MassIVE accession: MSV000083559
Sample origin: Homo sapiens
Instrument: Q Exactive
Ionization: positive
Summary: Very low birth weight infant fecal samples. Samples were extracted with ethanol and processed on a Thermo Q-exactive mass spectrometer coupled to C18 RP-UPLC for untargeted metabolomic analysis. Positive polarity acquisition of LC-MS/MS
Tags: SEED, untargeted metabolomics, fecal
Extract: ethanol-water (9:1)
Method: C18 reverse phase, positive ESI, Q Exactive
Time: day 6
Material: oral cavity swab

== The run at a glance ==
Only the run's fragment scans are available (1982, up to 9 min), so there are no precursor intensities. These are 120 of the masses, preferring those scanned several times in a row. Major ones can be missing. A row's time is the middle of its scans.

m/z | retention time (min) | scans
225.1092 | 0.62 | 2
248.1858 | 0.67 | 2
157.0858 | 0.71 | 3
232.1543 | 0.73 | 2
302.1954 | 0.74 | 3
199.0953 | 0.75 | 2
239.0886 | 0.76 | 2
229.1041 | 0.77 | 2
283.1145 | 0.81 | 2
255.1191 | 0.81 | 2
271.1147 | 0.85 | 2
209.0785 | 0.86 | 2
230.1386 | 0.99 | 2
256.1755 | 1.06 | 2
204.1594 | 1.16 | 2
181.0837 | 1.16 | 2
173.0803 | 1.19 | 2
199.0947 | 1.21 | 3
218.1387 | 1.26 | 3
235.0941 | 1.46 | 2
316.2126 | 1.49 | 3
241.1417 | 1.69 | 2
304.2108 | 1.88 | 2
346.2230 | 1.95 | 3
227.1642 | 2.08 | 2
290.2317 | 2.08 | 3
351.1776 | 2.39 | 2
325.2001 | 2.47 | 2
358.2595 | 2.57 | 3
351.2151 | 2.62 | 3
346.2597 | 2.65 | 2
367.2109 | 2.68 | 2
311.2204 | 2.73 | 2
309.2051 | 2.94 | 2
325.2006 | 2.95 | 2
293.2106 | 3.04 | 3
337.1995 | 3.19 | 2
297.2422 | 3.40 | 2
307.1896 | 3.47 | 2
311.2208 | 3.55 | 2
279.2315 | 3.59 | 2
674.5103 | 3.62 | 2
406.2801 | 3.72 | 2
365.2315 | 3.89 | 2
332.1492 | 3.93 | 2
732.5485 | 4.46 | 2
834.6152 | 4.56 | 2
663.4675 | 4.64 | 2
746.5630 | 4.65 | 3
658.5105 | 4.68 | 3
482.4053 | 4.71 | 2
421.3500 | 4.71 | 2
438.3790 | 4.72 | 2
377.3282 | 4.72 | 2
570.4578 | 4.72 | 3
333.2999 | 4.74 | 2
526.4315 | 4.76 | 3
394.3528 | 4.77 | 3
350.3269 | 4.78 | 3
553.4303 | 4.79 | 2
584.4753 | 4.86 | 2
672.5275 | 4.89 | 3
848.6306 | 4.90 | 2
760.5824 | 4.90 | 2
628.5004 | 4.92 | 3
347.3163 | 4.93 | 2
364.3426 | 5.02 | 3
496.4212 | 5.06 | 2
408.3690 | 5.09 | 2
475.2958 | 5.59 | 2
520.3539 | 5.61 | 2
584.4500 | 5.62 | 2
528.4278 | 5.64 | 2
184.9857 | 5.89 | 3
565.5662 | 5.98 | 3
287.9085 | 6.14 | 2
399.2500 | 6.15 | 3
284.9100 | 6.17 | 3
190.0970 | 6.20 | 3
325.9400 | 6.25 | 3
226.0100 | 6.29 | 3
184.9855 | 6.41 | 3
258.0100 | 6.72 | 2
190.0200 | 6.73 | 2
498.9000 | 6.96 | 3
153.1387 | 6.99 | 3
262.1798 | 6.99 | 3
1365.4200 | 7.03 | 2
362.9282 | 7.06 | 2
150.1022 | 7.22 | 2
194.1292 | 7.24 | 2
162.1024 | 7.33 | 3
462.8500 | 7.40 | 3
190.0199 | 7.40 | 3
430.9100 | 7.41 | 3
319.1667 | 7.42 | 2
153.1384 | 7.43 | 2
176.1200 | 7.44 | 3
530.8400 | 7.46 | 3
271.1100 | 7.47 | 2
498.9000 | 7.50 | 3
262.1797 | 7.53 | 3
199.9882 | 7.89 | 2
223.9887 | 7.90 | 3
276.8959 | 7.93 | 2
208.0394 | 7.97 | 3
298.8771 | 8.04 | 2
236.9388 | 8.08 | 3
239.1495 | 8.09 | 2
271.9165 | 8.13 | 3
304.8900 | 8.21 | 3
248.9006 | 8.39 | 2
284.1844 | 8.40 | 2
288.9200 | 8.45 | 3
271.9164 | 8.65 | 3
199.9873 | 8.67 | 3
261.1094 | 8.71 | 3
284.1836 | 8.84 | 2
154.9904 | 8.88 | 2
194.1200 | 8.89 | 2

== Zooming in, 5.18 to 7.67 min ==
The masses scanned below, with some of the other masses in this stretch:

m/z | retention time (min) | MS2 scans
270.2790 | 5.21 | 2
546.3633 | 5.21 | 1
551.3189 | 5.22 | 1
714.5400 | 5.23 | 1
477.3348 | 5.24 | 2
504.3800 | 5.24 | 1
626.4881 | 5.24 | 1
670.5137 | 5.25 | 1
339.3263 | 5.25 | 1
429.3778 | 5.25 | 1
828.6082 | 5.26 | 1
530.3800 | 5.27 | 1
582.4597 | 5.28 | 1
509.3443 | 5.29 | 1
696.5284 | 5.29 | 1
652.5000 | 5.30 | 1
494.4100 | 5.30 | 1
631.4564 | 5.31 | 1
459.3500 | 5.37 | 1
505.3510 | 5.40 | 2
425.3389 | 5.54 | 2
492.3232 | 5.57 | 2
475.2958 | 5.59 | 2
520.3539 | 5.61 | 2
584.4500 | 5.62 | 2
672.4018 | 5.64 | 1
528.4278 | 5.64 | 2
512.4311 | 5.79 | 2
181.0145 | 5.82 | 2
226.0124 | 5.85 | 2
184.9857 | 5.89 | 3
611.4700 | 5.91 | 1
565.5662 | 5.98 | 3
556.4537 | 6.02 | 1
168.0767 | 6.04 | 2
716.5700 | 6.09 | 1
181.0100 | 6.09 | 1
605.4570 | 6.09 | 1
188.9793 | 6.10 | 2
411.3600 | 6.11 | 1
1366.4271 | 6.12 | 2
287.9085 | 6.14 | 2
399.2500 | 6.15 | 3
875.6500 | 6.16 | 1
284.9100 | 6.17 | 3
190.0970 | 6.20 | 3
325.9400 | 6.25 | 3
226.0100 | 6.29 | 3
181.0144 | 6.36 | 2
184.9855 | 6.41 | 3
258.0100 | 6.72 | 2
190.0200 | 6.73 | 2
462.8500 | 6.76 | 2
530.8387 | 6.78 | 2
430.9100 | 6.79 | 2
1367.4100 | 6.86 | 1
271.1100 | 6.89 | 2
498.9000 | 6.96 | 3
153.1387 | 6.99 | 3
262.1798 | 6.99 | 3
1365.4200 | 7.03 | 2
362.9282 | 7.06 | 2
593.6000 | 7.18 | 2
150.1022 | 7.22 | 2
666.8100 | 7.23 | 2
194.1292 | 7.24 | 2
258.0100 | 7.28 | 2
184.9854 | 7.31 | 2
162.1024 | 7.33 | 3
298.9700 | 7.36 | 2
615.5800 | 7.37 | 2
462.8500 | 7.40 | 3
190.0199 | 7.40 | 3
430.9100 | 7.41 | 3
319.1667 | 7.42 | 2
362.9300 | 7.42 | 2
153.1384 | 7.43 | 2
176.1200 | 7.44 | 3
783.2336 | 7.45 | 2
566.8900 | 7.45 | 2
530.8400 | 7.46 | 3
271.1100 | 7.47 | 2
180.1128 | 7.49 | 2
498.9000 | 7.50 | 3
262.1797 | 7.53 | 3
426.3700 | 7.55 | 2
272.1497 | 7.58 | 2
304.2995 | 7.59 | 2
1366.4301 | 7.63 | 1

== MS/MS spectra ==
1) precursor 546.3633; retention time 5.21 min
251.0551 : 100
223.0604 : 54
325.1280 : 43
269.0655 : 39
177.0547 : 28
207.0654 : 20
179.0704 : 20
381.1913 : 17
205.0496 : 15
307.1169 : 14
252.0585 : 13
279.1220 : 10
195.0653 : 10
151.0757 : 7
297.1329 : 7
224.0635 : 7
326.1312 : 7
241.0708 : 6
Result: Fragments: 251.0551 C12H11O6+, 223.0604 C11H11O5+. C28H52NO9+; most likely C28H48O9 as [M+NH4]+. No structure assigned.

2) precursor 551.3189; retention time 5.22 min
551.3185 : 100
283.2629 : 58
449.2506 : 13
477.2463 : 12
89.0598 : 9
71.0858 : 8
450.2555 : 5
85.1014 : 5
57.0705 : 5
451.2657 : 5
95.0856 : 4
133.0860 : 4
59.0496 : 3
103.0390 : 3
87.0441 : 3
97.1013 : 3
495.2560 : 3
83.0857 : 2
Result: Appears at about the same time as scan 1, and together they fit one molecule, C28H48O9, as [M+NH4]+ there and [M+Na]+ here. The ion is then C28H48NaO9+.

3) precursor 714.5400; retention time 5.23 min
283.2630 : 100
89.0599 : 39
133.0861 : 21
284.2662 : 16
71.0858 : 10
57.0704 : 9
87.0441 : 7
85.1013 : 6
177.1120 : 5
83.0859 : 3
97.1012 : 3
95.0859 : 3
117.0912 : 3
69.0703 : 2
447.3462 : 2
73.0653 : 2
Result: C36H76NO12+; most likely C36H72O12 as [M+NH4]+. No structure assigned. This scan alone may not settle the call.
Ranked candidates for C36H72O12 [M+NH4]+:
  CCCCCCCCCCCCCCCC(=O)OCCOCCOCCOCCOCCOCCOCCOCCOCCOCCO (0.52)
  other (0.48)

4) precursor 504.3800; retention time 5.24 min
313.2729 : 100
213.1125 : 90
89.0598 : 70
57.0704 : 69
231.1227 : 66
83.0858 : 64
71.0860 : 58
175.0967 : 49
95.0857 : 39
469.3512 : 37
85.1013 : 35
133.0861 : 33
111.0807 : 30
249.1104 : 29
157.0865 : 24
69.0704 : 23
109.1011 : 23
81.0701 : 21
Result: By mass alone: 95.0857 C7H11+, 89.0598 C4H9O2+, 83.0858 C6H11+, 71.0860 C5H11+, 57.0704 C4H9+. Commonly read as 89.0598 (polyethylene glycol unit), though other structures fit.

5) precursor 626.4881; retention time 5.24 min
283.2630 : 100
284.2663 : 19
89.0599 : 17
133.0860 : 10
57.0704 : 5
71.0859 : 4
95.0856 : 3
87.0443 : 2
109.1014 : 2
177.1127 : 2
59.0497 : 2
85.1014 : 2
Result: Peaks explained: 283.2630 C18H35O2+, 133.0860 C6H13O3+, 89.0599 C4H9O2+. Likely CCCCCCCCCCCCCCCC(=O)OCCOCCOCCOCCOCCOCCOCCOCCO or a close isomer (C32H64O10, [M+NH4]+). Class: Fatty Acyls.

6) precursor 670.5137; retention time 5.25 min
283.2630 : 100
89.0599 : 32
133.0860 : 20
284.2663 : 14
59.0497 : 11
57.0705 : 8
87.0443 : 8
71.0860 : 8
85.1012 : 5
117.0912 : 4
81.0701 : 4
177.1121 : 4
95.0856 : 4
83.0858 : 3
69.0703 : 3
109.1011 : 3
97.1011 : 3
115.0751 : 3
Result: Peaks explained: 283.2630 C18H35O2+, 133.0860 C6H13O3+, 89.0599 C4H9O2+, 59.0497 C3H7O+. Likely CCCCCCCCCCCCCCCC(=O)OCCOCCOCCOCCOCCOCCOCCOCCOCCO or a close isomer (C34H68O11, [M+NH4]+). Class: Fatty Acyls.

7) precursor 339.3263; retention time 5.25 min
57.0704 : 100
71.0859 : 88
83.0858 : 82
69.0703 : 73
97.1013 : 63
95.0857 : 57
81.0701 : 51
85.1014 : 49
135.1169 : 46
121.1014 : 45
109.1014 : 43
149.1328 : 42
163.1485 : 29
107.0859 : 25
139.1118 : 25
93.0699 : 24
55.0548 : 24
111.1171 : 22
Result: C22H43O2+; most likely C22H44O3 as [M+H-H2O]+. No structure assigned. Class: Fatty Acyls.

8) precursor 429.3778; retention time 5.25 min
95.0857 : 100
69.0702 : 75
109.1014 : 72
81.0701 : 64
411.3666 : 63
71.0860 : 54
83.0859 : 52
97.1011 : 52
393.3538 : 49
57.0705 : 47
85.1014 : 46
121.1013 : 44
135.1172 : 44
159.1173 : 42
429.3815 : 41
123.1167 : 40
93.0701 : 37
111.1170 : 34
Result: Neutral losses: H2O to 411.3666. By mass alone: 109.1014 C8H13+, 95.0857 C7H11+, 81.0701 C6H9+, 71.0860 C5H11+, 69.0702 C5H9+. Ranked ion formulas (unconfirmed): C26H53O2S+, score 0.19.

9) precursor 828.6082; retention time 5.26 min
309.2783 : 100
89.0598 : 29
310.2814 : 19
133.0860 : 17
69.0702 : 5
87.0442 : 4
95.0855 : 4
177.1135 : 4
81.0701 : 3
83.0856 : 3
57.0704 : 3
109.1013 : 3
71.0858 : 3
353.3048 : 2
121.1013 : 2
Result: Fragments: 309.2783 C20H37O2+, 89.0598 C4H9O2+. [M+NH4]+ of C42H82O14; a weak lead is CCCCCCCCC=CCCCCCCCC(=O)OCCOCCOCCOCCOCCOCCOCCOCCOCCOCCOCCOCCO or something close to it.

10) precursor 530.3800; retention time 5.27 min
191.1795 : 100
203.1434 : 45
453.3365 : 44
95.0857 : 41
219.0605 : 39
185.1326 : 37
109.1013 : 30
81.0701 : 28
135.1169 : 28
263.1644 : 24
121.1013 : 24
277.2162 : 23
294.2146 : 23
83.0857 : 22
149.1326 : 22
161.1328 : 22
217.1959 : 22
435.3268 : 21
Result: Best ion formula, uncertain: C32H52NO5+. This scan alone may not settle the call.

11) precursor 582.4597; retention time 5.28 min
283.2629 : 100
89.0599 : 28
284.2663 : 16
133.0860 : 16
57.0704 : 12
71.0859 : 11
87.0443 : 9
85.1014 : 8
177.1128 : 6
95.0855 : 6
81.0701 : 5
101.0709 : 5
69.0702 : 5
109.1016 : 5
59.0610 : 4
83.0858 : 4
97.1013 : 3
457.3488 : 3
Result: Likely CCCCCCCCCCCCCCCC(=O)OCCOCCOCCOCCOCCOCCOCCO or a close isomer (C30H60O9, [M+NH4]+).

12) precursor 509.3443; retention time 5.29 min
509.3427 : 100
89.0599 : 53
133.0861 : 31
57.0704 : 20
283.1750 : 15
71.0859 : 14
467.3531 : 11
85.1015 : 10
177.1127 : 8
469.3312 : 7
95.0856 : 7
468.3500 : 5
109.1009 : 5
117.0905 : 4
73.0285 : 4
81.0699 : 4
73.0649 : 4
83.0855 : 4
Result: Best ion formula, uncertain: C27H50NaO7+.

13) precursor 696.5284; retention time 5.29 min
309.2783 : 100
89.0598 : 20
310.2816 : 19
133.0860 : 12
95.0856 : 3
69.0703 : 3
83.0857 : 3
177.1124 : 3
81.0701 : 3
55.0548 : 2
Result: Fragment formulas: 309.2783 C20H37O2+, 89.0598 C4H9O2+. [M+NH4]+ of C36H70O11; a weak lead is CCCCCCCCC=CCCCCCCCC(=O)OCCOCCOCCOCCOCCOCCOCCOCCOCCO or something close to it. Class: Fatty Acyls.

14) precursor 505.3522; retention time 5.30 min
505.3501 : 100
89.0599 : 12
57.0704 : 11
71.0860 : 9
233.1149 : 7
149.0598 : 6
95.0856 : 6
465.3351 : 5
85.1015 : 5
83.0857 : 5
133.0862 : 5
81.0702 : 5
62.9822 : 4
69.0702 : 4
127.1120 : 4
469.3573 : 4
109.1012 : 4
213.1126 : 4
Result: Best ion formula, uncertain: C30H49O6+. This scan alone may not settle the call.

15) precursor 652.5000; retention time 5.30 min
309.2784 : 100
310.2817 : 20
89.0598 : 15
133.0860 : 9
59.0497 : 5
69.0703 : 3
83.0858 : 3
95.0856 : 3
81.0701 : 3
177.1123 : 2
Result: Fragment formulas: 309.2784 C20H37O2+, 59.0497 C3H7O+. [M+NH4]+ of C34H66O10; a weak lead is CCCCCCCCC=CCCCCCCCC(=O)OCCOCCOCCOCCOCCOCCOCCOCCO or something close to it. Class: Fatty Acyls.

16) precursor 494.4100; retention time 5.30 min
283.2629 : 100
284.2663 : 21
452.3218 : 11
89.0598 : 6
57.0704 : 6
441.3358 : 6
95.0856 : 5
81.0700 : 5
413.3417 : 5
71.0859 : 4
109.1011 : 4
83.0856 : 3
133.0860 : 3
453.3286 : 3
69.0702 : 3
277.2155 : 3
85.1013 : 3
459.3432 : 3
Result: By mass alone: 95.0856 C7H11+, 89.0598 C4H9O2+, 81.0700 C6H9+, 57.0704 C4H9+.

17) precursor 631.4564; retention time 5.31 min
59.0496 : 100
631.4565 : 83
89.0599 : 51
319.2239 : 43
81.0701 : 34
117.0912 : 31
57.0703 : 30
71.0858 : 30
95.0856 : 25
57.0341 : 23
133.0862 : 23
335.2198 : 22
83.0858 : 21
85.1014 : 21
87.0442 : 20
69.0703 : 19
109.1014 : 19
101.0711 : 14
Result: By mass alone: 89.0599 C4H9O2+, 81.0701 C6H9+, 71.0858 C5H11+, 59.0496 C3H7O+, 57.0703 C4H9+. Commonly read as 89.0599 (polyethylene glycol unit), though other structures fit.

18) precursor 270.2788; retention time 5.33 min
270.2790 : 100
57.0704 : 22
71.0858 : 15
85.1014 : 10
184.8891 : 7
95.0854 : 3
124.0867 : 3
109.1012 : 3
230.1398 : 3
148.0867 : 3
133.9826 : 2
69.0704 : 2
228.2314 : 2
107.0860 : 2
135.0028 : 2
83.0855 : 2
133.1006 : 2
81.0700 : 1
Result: Peaks explained: 95.0854 C7H11+, 85.1014 C6H13+, 71.0858 C5H11+, 57.0704 C4H9+. Best ion formula, uncertain: C17H36NO+.

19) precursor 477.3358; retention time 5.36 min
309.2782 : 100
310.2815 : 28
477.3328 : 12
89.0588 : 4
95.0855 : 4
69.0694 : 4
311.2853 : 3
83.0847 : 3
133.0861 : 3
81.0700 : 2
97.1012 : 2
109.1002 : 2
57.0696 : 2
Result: Best ion formula, uncertain: C30H46NaO3+. Another ion of the same compound would help confirm this.

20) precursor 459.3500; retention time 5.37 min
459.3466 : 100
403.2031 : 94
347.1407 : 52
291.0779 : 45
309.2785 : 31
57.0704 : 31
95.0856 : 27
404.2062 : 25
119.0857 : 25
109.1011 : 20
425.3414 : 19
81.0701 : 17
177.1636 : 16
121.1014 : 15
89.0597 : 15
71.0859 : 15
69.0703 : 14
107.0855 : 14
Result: By mass alone: 119.0857 C9H11+, 109.1011 C8H13+, 95.0856 C7H11+, 81.0701 C6H9+, 57.0704 C4H9+.

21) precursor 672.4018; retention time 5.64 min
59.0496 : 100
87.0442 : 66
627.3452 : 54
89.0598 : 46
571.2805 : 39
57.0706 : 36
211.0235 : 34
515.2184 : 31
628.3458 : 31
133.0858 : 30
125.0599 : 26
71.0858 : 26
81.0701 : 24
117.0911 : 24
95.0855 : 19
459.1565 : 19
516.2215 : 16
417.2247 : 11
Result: Neutral losses: C2H7N to 627.3452. By mass alone: 89.0598 C4H9O2+, 87.0442 C4H7O2+, 71.0858 C5H11+, 59.0496 C3H7O+, 57.0706 C4H9+. Commonly read as 89.0598 (polyethylene glycol unit), though other structures fit.

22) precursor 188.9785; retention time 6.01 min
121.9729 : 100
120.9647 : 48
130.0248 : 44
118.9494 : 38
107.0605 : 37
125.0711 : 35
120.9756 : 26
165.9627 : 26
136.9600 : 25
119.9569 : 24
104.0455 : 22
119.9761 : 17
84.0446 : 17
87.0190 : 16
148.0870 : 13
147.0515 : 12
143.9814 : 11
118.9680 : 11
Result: Reads as inorganic or metal-containing ion. This scan alone may not settle the call.

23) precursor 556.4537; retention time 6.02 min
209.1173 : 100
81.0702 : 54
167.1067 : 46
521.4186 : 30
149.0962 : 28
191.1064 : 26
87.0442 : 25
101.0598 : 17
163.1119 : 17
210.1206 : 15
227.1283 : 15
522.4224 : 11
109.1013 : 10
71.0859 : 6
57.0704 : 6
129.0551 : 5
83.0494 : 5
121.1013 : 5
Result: Neutral losses: H2O + NH3 to 521.4186. Best ion formula, uncertain: C32H62NO6+. This scan alone may not settle the call.

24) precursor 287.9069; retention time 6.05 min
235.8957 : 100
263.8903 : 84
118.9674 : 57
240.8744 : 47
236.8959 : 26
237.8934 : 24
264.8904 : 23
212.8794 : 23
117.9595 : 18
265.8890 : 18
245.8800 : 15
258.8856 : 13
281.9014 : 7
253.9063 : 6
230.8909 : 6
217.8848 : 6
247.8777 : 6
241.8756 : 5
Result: Reads as inorganic or metal-containing ion.

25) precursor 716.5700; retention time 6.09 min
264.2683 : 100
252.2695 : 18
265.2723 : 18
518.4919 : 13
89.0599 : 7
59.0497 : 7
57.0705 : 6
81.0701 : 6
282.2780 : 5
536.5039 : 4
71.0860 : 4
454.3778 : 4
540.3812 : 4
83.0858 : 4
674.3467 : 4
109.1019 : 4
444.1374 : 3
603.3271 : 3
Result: Peaks explained: 518.4919 C34H64NO2+, 264.2683 C18H34N+, 252.2695 C17H34N+, 81.0701 C6H9+, 59.0497 C3H7O+, 57.0705 C4H9+. A weak lead: HexCer 34:1;O3, C40H77NO9, [M+H]+.

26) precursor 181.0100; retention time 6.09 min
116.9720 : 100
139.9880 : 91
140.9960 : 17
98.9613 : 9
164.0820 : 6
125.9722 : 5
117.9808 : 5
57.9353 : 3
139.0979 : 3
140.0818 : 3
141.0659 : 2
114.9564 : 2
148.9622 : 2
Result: Reads as inorganic or metal-containing ion. This scan alone may not settle the call.

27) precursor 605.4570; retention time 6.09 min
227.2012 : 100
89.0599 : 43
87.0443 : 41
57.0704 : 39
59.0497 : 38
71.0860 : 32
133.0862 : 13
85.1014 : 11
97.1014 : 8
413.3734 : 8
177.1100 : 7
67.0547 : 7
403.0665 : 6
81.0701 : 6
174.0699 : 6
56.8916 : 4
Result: By mass alone: 89.0599 C4H9O2+, 87.0443 C4H7O2+, 71.0860 C5H11+, 59.0497 C3H7O+, 57.0704 C4H9+. Commonly read as 89.0599 (polyethylene glycol unit), though other structures fit.

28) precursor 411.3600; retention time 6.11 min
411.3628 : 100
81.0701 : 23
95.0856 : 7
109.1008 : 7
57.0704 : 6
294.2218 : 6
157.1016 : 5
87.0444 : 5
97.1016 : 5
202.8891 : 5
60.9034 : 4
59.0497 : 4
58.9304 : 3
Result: C29H47O+; most likely C29H46O as [M+H]+. No structure assigned. Class: Steroids and steroid derivatives.
Ranked candidates for C29H46O [M+H]+:
  Stigmasta-3,5-dien-7-one, CCC(CCC(C)C1CCC2C3C(=O)C=C4C=CCCC4(C)C3CCC12C)C(C)C (0.53)
  Stigmasta-4,6-dien-3-one, CCC(CCC(C)C1CCC2C3C=CC4=CC(=O)CCC4(C)C3CCC12C)C(C)C (0.06)
  CCC(CCC(C)C1CCC2C3CC(=O)C4=CC=CCC4(C)C3CCC12C)C(C)C (0.05)
  other (0.36)

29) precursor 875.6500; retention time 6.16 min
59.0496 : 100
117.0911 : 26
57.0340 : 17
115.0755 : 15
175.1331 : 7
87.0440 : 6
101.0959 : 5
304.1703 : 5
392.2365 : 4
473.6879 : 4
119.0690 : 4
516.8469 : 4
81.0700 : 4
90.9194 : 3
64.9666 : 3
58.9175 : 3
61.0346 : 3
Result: By mass alone: 87.0440 C4H7O2+, 59.0496 C3H7O+, 57.0340 C3H5O+.

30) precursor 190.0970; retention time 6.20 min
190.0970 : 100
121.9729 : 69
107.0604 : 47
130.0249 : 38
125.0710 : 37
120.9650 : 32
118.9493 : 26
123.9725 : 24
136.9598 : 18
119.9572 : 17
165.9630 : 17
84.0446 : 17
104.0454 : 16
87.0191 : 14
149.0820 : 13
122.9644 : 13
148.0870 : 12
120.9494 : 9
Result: Neutral losses: C2H2O to 148.0870. Fragment formulas: 125.0710 C6H9N2O+, 107.0604 C6H7N2+. C10H12N3O+; most likely C10H11N3O as [M+H]+. No structure assigned. Some main peaks are unassigned, so the spectrum may be mixed.

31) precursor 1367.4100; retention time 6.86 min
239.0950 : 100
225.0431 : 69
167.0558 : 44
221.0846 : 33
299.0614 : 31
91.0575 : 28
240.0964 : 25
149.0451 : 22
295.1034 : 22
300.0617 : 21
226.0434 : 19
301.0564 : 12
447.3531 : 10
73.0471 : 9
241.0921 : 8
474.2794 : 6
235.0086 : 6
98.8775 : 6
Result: Reads as siloxane background ion.

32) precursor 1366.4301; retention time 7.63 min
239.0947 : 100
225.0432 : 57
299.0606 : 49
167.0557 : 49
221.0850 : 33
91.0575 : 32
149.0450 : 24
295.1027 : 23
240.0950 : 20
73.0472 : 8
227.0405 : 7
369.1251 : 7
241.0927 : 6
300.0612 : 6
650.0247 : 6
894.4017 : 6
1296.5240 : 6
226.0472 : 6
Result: Reads as siloxane background ion.

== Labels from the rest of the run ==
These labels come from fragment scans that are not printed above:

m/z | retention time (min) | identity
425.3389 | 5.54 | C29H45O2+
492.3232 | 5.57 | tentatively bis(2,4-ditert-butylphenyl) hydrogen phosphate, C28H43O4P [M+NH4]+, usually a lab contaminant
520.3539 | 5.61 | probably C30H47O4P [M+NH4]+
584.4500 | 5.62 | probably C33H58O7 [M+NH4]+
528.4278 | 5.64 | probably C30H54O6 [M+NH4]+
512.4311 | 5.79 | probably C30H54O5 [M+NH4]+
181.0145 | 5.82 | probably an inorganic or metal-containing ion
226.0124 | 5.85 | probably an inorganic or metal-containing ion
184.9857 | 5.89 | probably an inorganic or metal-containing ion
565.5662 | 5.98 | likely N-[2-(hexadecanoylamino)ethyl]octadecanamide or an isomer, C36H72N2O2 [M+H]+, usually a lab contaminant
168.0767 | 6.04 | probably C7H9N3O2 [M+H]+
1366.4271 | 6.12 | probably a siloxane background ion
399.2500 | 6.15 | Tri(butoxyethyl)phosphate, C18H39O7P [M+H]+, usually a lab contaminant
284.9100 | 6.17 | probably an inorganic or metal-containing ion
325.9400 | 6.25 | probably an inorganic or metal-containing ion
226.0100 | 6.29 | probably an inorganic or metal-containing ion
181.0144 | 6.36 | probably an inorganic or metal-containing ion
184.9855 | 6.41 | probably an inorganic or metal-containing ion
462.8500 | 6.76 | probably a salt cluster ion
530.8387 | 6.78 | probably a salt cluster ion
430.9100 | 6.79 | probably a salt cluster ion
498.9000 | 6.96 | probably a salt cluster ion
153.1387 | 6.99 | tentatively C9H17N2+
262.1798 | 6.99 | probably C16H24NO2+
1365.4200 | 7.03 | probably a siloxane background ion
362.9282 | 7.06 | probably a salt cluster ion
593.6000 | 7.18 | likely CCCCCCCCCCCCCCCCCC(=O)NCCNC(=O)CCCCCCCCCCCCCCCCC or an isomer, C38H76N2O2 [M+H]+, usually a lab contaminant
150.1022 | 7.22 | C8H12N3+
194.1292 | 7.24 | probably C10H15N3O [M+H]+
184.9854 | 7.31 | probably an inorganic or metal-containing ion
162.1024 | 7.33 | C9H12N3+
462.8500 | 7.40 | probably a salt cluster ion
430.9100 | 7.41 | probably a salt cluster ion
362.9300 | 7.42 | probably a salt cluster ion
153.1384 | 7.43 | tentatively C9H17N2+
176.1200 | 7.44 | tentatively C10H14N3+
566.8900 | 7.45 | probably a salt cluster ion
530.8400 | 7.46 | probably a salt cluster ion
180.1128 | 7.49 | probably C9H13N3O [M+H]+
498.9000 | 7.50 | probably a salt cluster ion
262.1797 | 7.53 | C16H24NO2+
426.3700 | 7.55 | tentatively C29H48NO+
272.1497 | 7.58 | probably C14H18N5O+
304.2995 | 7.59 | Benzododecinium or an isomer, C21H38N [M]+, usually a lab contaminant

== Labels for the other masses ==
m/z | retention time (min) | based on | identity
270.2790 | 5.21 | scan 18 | tentatively C17H36NO+
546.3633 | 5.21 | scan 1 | probably C28H48O9 [M+NH4]+
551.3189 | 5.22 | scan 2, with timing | probably [M+Na]+ of the molecule that gives 546.3633 (C28H48O9)
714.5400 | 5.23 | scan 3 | probably C36H72O12 [M+NH4]+
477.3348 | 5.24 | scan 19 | tentatively C30H46NaO3+
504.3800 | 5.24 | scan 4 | no label
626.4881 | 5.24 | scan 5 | likely CCCCCCCCCCCCCCCC(=O)OCCOCCOCCOCCOCCOCCOCCOCCO or an isomer, C32H64O10 [M+NH4]+, usually a lab contaminant
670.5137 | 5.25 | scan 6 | likely CCCCCCCCCCCCCCCC(=O)OCCOCCOCCOCCOCCOCCOCCOCCOCCO or an isomer, C34H68O11 [M+NH4]+, usually a lab contaminant
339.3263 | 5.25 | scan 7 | probably C22H44O3 [M+H-H2O]+
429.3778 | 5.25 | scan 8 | no label
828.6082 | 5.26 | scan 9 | tentatively CCCCCCCCC=CCCCCCCCC(=O)OCCOCCOCCOCCOCCOCCOCCOCCOCCOCCOCCOCCO or an isomer, C42H82O14 [M+NH4]+, usually a lab contaminant
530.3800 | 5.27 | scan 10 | tentatively C32H52NO5+
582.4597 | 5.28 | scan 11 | likely CCCCCCCCCCCCCCCC(=O)OCCOCCOCCOCCOCCOCCOCCO or an isomer, C30H60O9 [M+NH4]+, usually a lab contaminant
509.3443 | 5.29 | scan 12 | tentatively C27H50NaO7+
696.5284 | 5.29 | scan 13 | tentatively CCCCCCCCC=CCCCCCCCC(=O)OCCOCCOCCOCCOCCOCCOCCOCCOCCO or an isomer, C36H70O11 [M+NH4]+, usually a lab contaminant
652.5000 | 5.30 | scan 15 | tentatively CCCCCCCCC=CCCCCCCCC(=O)OCCOCCOCCOCCOCCOCCOCCOCCO or an isomer, C34H66O10 [M+NH4]+, usually a lab contaminant
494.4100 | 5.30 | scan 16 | no label
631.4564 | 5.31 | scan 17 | no label
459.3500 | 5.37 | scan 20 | no label
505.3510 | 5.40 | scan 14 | tentatively C30H49O6+
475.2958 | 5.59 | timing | probably [M+H]+ of the molecule that gives 492.3232 (C28H43O4P), usually a lab contaminant
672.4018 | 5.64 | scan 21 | no label
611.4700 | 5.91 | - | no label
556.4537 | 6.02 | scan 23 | tentatively C32H62NO6+
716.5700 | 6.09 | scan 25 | tentatively HexCer 34:1;O3, C40H77NO9 [M+H]+
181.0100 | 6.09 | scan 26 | probably an inorganic or metal-containing ion
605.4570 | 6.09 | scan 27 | no label
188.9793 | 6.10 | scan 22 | probably an inorganic or metal-containing ion
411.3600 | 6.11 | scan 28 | probably C29H46O [M+H]+
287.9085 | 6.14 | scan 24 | probably an inorganic or metal-containing ion
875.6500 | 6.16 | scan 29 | no label
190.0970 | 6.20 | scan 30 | probably C10H11N3O [M+H]+ (the spectrum may be mixed)
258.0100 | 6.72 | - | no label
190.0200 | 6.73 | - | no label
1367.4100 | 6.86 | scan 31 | probably a siloxane background ion
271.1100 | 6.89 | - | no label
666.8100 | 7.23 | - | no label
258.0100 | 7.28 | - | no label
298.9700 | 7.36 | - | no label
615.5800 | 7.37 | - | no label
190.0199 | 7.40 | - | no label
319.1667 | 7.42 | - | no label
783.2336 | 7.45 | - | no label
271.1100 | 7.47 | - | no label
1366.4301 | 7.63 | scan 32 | probably a siloxane background ion

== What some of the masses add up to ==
- At 5.21 min, 2 masses probably come from one molecule, C28H48O9: 546.3633 [M+NH4]+ and 551.3189 [M+Na]+.
- At 5.57 min, 2 masses probably come from one molecule, tentatively bis(2,4-ditert-butylphenyl) hydrogen phosphate (C28H43O4P), usually a lab contaminant: 492.3232 [M+NH4]+ and 475.2958 [M+H]+.